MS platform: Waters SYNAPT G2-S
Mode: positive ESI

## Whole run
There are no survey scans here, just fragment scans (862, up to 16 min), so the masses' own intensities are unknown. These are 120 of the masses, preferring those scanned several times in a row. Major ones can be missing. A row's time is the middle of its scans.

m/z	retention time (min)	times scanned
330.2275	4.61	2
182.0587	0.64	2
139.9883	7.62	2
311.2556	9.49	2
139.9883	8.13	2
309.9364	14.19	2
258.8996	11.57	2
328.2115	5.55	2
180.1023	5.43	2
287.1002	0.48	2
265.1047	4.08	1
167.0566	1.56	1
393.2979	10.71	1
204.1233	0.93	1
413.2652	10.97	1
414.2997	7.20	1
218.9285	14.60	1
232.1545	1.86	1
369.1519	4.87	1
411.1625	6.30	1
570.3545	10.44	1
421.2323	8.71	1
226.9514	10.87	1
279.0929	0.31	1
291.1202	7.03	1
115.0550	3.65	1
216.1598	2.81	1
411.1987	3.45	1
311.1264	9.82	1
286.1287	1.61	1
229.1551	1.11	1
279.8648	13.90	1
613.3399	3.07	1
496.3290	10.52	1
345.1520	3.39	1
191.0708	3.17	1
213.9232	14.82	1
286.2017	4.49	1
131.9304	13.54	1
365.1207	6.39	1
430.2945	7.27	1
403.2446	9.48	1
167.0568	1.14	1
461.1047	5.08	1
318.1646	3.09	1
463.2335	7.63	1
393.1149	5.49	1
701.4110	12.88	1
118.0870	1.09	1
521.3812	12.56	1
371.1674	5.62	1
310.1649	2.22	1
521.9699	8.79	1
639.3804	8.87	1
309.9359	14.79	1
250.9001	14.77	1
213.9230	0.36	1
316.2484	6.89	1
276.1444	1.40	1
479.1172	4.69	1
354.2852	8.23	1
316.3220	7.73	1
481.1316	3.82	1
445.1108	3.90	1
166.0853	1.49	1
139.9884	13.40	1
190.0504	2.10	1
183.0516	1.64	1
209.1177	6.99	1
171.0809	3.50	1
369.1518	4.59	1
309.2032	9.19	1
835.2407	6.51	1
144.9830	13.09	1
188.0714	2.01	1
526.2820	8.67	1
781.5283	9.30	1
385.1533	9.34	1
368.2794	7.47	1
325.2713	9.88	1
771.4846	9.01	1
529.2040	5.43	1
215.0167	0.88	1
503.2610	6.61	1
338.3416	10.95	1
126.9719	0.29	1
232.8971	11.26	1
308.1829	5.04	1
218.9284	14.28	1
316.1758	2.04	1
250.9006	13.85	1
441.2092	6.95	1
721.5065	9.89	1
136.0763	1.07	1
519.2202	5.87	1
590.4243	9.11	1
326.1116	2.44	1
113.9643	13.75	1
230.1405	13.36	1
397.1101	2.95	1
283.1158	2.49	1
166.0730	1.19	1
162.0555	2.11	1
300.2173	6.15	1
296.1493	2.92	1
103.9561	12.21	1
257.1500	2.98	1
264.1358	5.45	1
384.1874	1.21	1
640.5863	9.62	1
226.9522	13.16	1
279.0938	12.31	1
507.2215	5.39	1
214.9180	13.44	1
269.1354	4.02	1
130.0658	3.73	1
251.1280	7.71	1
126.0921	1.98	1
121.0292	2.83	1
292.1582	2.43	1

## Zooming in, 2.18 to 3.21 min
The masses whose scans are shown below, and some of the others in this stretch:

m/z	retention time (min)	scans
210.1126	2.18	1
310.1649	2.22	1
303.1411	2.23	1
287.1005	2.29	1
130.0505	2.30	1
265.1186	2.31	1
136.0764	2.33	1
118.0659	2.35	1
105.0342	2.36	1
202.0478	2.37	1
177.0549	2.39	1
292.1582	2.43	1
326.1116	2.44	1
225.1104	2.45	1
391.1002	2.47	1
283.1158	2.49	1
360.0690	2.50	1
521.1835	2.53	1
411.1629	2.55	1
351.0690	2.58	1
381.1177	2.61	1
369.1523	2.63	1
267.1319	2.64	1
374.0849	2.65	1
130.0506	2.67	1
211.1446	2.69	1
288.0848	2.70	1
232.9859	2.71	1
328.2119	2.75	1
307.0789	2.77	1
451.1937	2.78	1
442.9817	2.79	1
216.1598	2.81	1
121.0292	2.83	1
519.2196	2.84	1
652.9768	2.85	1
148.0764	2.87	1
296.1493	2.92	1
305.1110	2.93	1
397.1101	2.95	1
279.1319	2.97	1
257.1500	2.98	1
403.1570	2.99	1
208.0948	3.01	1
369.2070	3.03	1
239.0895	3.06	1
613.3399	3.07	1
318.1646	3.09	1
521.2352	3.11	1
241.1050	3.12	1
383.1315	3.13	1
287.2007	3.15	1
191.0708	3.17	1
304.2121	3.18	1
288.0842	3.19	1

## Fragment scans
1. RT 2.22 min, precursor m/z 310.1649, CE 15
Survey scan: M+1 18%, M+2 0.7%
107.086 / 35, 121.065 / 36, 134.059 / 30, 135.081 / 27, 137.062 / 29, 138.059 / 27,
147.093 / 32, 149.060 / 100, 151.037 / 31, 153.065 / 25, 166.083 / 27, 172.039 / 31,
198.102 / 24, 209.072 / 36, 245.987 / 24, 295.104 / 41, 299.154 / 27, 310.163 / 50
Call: Composition C16H24NO5+; not identified further. This scan alone may not settle the call. Much of the strong signal is not assigned to this ion.

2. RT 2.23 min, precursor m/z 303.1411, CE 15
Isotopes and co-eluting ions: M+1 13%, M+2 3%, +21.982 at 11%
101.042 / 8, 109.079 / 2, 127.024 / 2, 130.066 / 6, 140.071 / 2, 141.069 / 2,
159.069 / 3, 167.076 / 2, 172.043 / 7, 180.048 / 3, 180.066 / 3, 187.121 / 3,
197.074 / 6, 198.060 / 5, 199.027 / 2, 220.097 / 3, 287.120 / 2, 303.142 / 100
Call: Fragments with one fitting formula: 130.066 C9H8N+.

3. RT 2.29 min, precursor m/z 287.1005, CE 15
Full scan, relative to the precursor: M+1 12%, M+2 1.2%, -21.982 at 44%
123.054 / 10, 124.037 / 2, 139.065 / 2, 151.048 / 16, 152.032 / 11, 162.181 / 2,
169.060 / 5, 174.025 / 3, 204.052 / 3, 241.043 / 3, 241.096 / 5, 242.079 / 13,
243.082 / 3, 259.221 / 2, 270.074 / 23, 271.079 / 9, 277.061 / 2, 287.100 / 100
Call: [M+Na]+ of C13H16N2O4, probably Phenylacetylglutamine, NC(=O)CCC(NC(=O)Cc1ccccc1)C(=O)O. (p = 0.89).
Peaks: 123.054 C4H8N2NaO+; 124.037 C4H7NNaO2+; 151.048 C5H8N2NaO2+; 152.032 C5H7NNaO3+; 169.060 C7H9N2O3+; 241.096 C12H14N2NaO2+ (loss of CH2O2); 242.079 C12H13NNaO3+ (loss of CH3NO); 270.074 C13H13NNaO4+ (loss of NH3); 287.100 C13H16N2NaO4+ (precursor)
Structure candidates for C13H16N2O4 [M+Na]+, most likely first: Phenylacetylglutamine, NC(=O)CCC(NC(=O)Cc1ccccc1)C(=O)O 0.89; not listed 0.11

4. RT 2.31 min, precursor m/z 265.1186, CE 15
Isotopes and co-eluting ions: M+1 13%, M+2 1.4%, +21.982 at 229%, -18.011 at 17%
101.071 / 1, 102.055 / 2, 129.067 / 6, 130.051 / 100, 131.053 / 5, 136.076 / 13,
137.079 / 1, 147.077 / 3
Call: Appears at about the same time as scan 3, and together they fit one molecule, C13H16N2O4, as [M+Na]+ there and [M+H]+ here. Phenylacetylglutamine, NC(=O)CCC(NC(=O)Cc1ccccc1)C(=O)O; C13H16N2O4, [M+H]+. No standard was run. (p = 0.94).
Peaks: 129.067 C5H9N2O2+; 130.051 C5H8NO3+ from *C(CCC(N)=O)C(=O)O; 136.076 C8H10NO+ from *NC(=O)Cc1ccccc1
Structure candidates for C13H16N2O4 [M+H]+, most likely first: Phenylacetylglutamine, NC(=O)CCC(NC(=O)Cc1ccccc1)C(=O)O 0.94; not listed 0.06

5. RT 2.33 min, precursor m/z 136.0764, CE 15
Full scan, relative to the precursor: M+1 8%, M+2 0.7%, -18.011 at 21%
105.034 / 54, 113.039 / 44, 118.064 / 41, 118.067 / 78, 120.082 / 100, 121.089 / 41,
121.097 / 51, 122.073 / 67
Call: Composition C8H10NO+; not identified further. This scan alone may not settle the call.

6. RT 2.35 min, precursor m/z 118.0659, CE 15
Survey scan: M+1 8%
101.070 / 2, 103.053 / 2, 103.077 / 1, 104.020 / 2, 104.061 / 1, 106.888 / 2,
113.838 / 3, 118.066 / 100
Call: Tentative composition C8H8N+. This scan alone may not settle the call.

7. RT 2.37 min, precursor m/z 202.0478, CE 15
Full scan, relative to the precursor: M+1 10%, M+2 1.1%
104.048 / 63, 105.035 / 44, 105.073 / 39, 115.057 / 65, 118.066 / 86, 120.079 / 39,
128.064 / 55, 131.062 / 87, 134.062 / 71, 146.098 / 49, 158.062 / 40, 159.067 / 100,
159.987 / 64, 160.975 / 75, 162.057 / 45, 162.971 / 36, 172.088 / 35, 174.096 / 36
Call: Tentative composition C9H9NNaO3+. Another ion of the same compound would help confirm this. Much of the strong signal is not assigned to this ion.

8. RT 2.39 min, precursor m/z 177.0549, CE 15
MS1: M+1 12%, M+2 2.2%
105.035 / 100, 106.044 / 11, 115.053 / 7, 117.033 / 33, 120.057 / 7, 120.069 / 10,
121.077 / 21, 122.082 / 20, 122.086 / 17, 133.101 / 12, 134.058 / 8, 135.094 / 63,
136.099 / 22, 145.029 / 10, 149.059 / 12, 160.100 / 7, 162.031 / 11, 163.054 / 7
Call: Tentative composition C10H9O3+. (p = 0.87).
Peaks: 105.035 C7H5O+ (loss of C3H4O2); 115.053 C9H7+ (loss of CH2O3); 117.033 C8H5O+ (loss of C2H4O2); 145.029 C9H5O2+ (loss of CH4O); 149.059 C9H9O2+ (loss of CO)

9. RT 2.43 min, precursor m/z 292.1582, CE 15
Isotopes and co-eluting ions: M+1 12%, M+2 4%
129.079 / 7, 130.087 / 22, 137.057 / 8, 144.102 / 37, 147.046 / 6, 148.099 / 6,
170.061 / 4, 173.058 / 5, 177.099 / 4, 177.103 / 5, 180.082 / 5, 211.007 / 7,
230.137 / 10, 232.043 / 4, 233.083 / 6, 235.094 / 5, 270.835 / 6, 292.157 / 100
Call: Ranked ion formulas (unconfirmed): C13H26NO4S+, score 0.18.

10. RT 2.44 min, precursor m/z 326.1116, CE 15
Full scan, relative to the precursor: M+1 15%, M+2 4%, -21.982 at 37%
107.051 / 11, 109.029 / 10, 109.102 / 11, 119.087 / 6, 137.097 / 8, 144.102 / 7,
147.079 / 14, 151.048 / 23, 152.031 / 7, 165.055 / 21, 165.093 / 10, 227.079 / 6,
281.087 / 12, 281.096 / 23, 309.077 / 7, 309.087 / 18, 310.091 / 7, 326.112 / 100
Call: Composition C15H17N3NaO4+; not identified further. (p = 0.97). Likely class: Carboxylic acids and derivatives. This scan alone may not settle the call.
Peaks: 107.051 C7H7O+; 109.029 C6H5O2+; 109.102 C8H13+; 119.087 C9H11+; 137.097 C9H13O+; 144.102 C7H14NO2+; 151.048 C5H8N2NaO2+; 152.031 C5H7NNaO3+; 165.055 C9H9O3+; 227.079 C11H12N2NaO2+ (loss of C4H5NO2); 309.087 C15H14N2NaO4+ (loss of NH3); 326.112 C15H17N3NaO4+ (precursor)

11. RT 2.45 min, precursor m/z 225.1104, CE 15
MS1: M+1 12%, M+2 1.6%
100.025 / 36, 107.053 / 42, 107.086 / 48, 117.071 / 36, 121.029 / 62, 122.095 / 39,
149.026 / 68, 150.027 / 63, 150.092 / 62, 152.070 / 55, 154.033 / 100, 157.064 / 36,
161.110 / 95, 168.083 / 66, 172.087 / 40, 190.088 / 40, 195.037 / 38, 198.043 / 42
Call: Unassigned.

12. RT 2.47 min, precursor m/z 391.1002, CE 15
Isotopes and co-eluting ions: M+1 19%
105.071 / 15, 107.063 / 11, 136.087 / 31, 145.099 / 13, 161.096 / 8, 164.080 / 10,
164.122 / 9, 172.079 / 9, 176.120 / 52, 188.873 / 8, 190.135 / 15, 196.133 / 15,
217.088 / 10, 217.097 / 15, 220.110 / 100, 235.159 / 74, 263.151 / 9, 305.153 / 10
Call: Tentatively 3-O-Feruloylquinic acid, COc1cc(C=CC(=O)OC2CC(O)(C(=O)O)CC(O)C2O)ccc1O or a related isomer (C17H20O9, [M+Na]+). This scan alone may not settle the call. (p = 0.51).
Peaks: 105.071 C8H9+; 161.096 C11H13O+
Structure candidates for C17H20O9 [M+Na]+, most likely first: 3-O-Feruloylquinic acid, COc1cc(C=CC(=O)OC2CC(O)(C(=O)O)CC(O)C2O)ccc1O 0.24; not listed 0.76

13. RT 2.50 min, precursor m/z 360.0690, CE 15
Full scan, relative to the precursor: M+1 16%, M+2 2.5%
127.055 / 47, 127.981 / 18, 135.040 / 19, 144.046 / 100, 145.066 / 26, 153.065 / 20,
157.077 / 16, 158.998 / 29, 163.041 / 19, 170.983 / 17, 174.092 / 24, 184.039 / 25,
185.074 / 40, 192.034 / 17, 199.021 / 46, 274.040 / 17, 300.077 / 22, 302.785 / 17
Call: Mass differences fit C6H8O6 to 184.039. Fragments with one fitting formula: 127.055 C10H7+.

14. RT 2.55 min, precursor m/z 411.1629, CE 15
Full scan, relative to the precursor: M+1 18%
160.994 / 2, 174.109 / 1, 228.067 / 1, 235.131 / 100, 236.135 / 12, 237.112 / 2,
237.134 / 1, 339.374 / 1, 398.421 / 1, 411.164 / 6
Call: Mass differences fit C6H8O6 to 235.131.

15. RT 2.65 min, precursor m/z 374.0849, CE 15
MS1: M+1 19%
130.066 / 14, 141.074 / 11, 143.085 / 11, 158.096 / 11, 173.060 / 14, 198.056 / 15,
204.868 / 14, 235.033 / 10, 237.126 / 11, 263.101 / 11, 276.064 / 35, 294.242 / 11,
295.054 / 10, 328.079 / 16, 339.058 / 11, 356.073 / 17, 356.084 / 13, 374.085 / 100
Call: Formula only (level 4): C19H14ClF2N3O, [M+H]+.
Peaks: 143.085 C11H11+; 158.096 C11H12N+; 235.033 C13H9ClFO+; 263.101 C14H13F2N2O+; 276.064 C18H8F2N+; 356.073 C19H13ClF2N3+ (loss of H2O); 374.085 C19H15ClF2N3O+ (precursor)

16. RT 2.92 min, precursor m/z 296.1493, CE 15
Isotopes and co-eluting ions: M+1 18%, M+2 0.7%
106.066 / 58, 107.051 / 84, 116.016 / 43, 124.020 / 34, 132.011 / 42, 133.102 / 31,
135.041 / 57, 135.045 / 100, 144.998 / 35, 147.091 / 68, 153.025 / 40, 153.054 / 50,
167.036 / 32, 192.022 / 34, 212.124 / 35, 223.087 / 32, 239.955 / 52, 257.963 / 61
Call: Tentative composition C15H22NO5+. Much of the strong signal is not assigned to this ion.

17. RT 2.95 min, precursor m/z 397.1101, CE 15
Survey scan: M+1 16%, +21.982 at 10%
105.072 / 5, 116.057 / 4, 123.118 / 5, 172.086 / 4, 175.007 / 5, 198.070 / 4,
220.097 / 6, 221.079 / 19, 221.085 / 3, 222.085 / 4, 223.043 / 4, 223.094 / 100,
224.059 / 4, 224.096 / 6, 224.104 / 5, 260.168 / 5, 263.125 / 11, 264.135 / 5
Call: Mass differences fit C6H8O6 to 221.079. Fragments with one fitting formula: 123.118 C9H15+.

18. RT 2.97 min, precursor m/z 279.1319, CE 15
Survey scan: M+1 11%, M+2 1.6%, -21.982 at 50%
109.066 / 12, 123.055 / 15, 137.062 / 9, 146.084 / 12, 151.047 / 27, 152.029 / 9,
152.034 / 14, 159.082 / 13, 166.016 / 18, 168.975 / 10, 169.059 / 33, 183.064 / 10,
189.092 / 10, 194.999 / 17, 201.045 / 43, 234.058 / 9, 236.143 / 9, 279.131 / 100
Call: Tentative composition C12H20N2NaO4+. Another ion of the same compound would help confirm this.

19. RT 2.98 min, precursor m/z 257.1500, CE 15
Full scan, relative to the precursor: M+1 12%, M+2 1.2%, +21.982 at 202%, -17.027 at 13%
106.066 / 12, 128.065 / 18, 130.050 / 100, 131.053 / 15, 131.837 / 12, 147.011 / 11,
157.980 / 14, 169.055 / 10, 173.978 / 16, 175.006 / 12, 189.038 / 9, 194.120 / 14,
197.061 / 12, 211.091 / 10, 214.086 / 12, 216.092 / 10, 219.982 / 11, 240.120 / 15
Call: Tentative composition C12H21N2O4+. Much of the strong signal is not assigned to this ion.

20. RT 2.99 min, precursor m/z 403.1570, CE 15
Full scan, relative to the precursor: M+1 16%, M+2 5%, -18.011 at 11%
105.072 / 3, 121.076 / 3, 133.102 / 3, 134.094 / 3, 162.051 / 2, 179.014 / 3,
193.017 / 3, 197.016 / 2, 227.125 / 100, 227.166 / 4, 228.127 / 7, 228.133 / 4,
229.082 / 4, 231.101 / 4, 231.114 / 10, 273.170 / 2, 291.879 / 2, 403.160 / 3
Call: Likely formula C16H28O10 ([M+Na]+, ion C16H28NaO10+). (p = 0.76).
Peaks: 227.125 C10H20NaO4+; 403.160 C16H28NaO10+ (precursor)

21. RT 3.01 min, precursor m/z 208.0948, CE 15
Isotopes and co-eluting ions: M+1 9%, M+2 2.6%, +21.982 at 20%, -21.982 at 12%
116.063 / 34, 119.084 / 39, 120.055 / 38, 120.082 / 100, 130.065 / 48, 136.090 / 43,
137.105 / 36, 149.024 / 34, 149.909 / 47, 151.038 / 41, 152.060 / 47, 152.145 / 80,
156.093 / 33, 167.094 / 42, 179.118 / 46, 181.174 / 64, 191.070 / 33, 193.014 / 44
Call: Mass differences fit NH3 to 191.070.

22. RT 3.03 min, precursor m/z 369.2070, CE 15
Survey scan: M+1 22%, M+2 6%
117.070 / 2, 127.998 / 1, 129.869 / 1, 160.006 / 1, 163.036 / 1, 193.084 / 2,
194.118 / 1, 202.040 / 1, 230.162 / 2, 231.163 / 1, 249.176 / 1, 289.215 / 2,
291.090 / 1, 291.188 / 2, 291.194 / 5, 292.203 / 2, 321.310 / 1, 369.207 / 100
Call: Fragments with one fitting formula: 117.070 C9H9+.

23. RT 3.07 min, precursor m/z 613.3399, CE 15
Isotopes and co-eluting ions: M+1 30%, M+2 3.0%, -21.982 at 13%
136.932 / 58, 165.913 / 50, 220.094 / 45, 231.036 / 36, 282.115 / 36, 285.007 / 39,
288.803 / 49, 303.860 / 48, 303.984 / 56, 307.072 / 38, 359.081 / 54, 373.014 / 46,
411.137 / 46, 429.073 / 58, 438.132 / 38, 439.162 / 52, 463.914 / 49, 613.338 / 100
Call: Composition C26H54NaO14+; not identified further. Another ion of the same compound would help confirm this. Much of the strong signal is not assigned to this ion.

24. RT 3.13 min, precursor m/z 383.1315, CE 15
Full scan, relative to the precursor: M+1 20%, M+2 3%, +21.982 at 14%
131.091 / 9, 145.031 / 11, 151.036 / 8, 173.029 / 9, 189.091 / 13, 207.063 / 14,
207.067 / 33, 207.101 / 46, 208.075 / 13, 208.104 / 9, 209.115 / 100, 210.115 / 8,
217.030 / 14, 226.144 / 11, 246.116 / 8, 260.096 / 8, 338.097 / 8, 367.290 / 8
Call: Tentative composition C16H24NaO9+. This spectrum alone may not be enough to confirm it. (p = 0.63).
Peaks: 151.036 C6H8NaO3+; 189.091 C12H13O2+; 207.063 C9H12NaO4+; 209.115 C10H18NaO3+

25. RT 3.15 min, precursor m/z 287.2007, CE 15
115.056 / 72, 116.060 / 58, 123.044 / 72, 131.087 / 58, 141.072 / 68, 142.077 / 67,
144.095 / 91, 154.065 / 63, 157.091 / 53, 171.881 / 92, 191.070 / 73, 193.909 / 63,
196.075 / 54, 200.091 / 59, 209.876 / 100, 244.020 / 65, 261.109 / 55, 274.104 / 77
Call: Composition C19H27O2+; not identified further. This scan alone may not settle the call. Much of the strong signal is not assigned to this ion. The spectrum may be mixed.

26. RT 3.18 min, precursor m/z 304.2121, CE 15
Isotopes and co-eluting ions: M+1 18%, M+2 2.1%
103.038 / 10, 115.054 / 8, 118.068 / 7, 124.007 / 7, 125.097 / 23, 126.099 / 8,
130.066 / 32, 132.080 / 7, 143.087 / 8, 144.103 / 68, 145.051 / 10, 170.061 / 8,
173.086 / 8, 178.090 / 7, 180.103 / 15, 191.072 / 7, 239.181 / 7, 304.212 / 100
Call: Tentative composition C15H30NO5+. This scan alone may not settle the call.

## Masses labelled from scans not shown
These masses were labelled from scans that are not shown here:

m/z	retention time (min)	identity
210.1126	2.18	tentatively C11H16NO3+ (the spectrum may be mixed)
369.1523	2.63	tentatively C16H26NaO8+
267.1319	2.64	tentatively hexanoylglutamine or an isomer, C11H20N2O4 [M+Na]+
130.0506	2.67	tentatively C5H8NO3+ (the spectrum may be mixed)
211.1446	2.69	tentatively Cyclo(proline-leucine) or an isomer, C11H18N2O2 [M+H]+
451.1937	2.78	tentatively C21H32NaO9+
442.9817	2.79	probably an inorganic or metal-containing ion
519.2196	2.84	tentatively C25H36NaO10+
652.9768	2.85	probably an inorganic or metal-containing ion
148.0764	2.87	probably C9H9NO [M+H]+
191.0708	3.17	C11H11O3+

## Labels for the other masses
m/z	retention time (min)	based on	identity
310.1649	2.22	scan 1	probably C16H24NO5+ (the spectrum may be mixed)
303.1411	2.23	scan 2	not assigned
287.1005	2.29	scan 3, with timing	probably [M+Na]+ of the molecule that gives 265.1186 (Phenylacetylglutamine)
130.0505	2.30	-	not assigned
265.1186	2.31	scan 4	Phenylacetylglutamine, C13H16N2O4 [M+H]+
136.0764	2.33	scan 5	probably C8H10NO+
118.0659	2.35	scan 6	tentatively C8H8N+
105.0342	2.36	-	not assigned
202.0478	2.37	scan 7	tentatively C9H9NNaO3+ (the spectrum may be mixed)
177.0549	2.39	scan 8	tentatively C10H9O3+
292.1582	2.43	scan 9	not assigned
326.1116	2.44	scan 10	probably C15H17N3NaO4+
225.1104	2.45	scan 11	not assigned
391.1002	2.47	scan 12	tentatively 3-O-Feruloylquinic acid or an isomer, C17H20O9 [M+Na]+
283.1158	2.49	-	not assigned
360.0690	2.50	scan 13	not assigned
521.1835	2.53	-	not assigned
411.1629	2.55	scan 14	not assigned
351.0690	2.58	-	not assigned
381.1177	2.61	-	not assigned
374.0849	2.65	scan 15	probably C19H14ClF2N3O [M+H]+
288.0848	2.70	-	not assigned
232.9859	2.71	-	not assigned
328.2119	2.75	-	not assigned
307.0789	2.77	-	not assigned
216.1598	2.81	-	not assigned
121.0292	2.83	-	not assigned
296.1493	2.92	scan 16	tentatively C15H22NO5+ (the spectrum may be mixed)
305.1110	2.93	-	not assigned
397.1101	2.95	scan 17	not assigned
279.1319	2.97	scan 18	tentatively C12H20N2NaO4+
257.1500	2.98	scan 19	tentatively C12H21N2O4+ (the spectrum may be mixed)
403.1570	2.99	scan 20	probably C16H28O10 [M+Na]+
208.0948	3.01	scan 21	not assigned
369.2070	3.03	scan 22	not assigned
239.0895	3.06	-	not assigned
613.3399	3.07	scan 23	probably C26H54NaO14+ (the spectrum may be mixed)
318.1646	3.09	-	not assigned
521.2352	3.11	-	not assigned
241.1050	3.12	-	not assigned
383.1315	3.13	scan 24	tentatively C16H24NaO9+
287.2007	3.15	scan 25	probably C19H27O2+ (the spectrum may be mixed)
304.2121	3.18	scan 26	tentatively C15H30NO5+
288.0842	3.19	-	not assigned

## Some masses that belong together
- At 2.31 min, 2 masses probably come from one molecule, Phenylacetylglutamine (C13H16N2O4): 265.1186 [M+H]+ and 287.1005 [M+Na]+.